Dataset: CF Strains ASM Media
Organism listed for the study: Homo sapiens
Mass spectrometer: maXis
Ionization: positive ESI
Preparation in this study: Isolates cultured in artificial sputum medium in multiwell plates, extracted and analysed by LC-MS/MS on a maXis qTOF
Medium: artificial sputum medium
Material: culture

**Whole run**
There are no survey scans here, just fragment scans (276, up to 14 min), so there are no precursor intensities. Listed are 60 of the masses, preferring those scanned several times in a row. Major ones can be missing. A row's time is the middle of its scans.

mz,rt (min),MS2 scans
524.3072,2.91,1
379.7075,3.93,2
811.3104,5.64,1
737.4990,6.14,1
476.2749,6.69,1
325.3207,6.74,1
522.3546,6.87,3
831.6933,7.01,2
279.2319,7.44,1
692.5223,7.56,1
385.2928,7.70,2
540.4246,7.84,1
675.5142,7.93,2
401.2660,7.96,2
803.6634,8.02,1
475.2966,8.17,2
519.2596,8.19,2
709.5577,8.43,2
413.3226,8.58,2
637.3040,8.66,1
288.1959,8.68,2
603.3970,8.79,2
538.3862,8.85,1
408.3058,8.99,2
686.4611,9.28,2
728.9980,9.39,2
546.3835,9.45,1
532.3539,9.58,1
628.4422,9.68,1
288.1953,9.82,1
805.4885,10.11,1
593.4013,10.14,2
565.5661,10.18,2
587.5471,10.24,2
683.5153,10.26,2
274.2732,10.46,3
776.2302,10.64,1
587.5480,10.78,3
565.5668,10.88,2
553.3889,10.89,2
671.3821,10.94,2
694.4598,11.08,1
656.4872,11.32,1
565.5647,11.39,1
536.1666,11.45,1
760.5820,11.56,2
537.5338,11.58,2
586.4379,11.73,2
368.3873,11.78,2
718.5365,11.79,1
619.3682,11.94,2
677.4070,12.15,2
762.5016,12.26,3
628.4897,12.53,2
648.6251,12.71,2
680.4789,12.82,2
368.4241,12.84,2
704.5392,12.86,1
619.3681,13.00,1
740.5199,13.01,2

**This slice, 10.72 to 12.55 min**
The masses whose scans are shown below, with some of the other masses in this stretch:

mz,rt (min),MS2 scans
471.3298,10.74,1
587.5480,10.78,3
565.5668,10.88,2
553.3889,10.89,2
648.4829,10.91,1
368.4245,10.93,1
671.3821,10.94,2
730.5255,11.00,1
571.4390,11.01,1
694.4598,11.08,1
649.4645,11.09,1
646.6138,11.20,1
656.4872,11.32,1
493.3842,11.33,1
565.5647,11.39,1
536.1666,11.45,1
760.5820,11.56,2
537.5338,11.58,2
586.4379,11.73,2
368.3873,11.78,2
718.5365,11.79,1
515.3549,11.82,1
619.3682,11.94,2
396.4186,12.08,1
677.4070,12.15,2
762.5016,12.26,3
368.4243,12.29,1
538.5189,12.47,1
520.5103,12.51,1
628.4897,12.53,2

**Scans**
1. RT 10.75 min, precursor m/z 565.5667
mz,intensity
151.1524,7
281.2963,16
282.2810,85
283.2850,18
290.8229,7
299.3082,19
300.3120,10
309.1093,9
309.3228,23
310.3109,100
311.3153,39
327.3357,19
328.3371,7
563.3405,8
[M+H]+ of C36H72N2O2; a weak lead is N-[2-(hexadecanoylamino)ethyl]octadecanamide, CCCCCCCCCCCCCCCCCC(=O)NCCNC(=O)CCCCCCCCCCCCCCC or something close to it. This scan alone may not settle the call.
Peaks: m/z 281.2963 C18H37N2+ | m/z 282.2810 C18H36NO+ | m/z 299.3082 C18H39N2O+ | m/z 310.3109 C20H40NO+ | m/z 327.3357 C20H43N2O+

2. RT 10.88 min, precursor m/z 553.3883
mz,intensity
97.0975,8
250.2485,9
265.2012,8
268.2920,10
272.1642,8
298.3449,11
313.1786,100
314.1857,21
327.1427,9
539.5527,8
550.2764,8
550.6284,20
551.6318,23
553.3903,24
[M+Na]+ of C33H54O5; a weak lead is vitamin e succinate, Cc1c(C)c2c(c(C)c1OC(=O)CCC(=O)O)CCC(C)(CCCC(C)CCCC(C)CCCC(C)C)O2 or something close to it.
Peaks: m/z 265.2012 C13H29O5+ | m/z 553.3903 precursor

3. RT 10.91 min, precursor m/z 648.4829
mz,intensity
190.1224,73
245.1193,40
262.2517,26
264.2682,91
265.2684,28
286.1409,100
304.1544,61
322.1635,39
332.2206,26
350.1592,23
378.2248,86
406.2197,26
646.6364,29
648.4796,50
Formula candidates: C38H66NO7+ 0.43.

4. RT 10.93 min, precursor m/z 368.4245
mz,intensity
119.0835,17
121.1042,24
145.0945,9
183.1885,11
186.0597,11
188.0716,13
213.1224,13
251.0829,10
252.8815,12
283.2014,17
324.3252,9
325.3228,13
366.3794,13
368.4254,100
Tentative composition C25H54N+. This scan alone may not settle the call. Some main peaks are unassigned, so the spectrum may be mixed.

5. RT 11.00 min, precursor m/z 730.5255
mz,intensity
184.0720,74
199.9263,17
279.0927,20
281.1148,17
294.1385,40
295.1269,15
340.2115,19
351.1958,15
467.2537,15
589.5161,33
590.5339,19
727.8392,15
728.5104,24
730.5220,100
Unassigned.

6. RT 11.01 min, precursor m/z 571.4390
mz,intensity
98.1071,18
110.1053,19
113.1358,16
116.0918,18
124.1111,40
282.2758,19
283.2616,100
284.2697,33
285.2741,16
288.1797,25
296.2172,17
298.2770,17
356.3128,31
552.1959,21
No annotation.

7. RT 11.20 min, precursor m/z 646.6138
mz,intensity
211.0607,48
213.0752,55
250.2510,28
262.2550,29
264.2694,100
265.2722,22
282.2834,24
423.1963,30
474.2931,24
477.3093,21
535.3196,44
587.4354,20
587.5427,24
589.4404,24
Likely formula C42H79NO3 ([M+H]+, ion C42H80NO3+). Some main peaks are unassigned, so the spectrum may be mixed.

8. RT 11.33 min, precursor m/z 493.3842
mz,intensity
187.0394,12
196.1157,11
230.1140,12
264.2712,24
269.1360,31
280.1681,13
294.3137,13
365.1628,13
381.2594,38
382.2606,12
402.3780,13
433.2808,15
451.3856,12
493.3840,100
Tentative composition C28H54NaO5+. This scan alone may not settle the call.

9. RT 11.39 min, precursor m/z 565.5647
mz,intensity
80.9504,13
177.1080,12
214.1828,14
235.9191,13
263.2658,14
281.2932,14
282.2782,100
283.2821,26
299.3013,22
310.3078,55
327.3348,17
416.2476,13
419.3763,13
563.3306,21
Tentative composition C36H73N2O2+. This scan alone may not settle the call.

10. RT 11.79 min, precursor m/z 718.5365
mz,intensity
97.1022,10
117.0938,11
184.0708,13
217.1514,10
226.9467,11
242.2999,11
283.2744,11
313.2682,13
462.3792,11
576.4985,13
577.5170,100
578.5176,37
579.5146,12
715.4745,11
Composition C39H77NO8P+; not identified further. Likely class: Glycerophospholipids.
Peaks: m/z 97.1022 C7H13+ | m/z 576.4985 C36H66NO4+ | m/z 577.5170 C37H69O4+ (loss of C2H8NO4P)

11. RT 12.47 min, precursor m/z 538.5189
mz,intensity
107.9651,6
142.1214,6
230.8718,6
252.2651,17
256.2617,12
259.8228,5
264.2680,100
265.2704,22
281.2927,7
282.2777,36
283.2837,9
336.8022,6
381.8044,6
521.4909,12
Fragments are those of a ceramide. Mass fits Cer 18:1;O2/16:0, C34H67NO3, as [M+H]+. Double-bond positions are not determined.
Peaks: m/z 142.1214 C8H16NO+ | m/z 256.2617 C16H34NO+ | m/z 264.2680 C18H34N+ | m/z 282.2777 C18H36NO+ | m/z 521.4909 C34H65O3+ (loss of NH3)

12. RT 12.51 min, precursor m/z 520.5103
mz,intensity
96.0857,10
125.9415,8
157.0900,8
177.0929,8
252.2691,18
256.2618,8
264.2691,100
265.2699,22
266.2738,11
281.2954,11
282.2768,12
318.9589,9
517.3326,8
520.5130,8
Elutes with scan 11, and the two masses fit one molecule, C34H67NO3, as [M+H]+ there and [M+H-H2O]+ here. Level 3: Cer 18:1;O2/16:0 | C34H67NO3 | [M+H-H2O]+. Double-bond positions are not determined.
Peaks: m/z 252.2691 C17H34N+ | m/z 256.2618 C16H34NO+ | m/z 264.2691 C18H34N+ | m/z 520.5130 precursor

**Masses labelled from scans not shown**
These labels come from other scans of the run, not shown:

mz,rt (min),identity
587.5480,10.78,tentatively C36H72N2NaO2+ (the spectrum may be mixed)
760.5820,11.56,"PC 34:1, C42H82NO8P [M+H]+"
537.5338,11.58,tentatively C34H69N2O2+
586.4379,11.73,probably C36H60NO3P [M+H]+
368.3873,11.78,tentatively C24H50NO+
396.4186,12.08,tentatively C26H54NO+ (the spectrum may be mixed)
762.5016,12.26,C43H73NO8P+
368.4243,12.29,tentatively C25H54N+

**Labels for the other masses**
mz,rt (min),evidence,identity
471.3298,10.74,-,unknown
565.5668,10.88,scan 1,"tentatively N-[2-(hexadecanoylamino)ethyl]octadecanamide or an isomer, C36H72N2O2 [M+H]+, usually a lab contaminant"
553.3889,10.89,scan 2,"tentatively vitamin e succinate or an isomer, C33H54O5 [M+Na]+"
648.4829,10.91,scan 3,unknown
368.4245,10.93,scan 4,tentatively C25H54N+ (the spectrum may be mixed)
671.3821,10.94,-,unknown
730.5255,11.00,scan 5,unknown
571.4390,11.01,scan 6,unknown
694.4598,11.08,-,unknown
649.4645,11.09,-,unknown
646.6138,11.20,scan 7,probably C42H79NO3 [M+H]+ (the spectrum may be mixed)
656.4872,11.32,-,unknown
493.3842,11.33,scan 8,tentatively C28H54NaO5+
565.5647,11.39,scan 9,tentatively C36H73N2O2+
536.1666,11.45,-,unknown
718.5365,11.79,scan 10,C39H77NO8P+
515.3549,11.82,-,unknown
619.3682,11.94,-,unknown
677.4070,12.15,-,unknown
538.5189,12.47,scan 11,"Cer 18:1;O2/16:0, C34H67NO3 [M+H]+"
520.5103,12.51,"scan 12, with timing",probably [M+H-H2O]+ of the molecule that gives 538.5189 (Cer 18:1;O2/16:0)
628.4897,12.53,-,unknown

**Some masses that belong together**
- At 12.47 min, 2 masses probably come from one molecule, Cer 18:1;O2/16:0 (C34H67NO3): 538.5189 [M+H]+ and 520.5103 [M+H-H2O]+.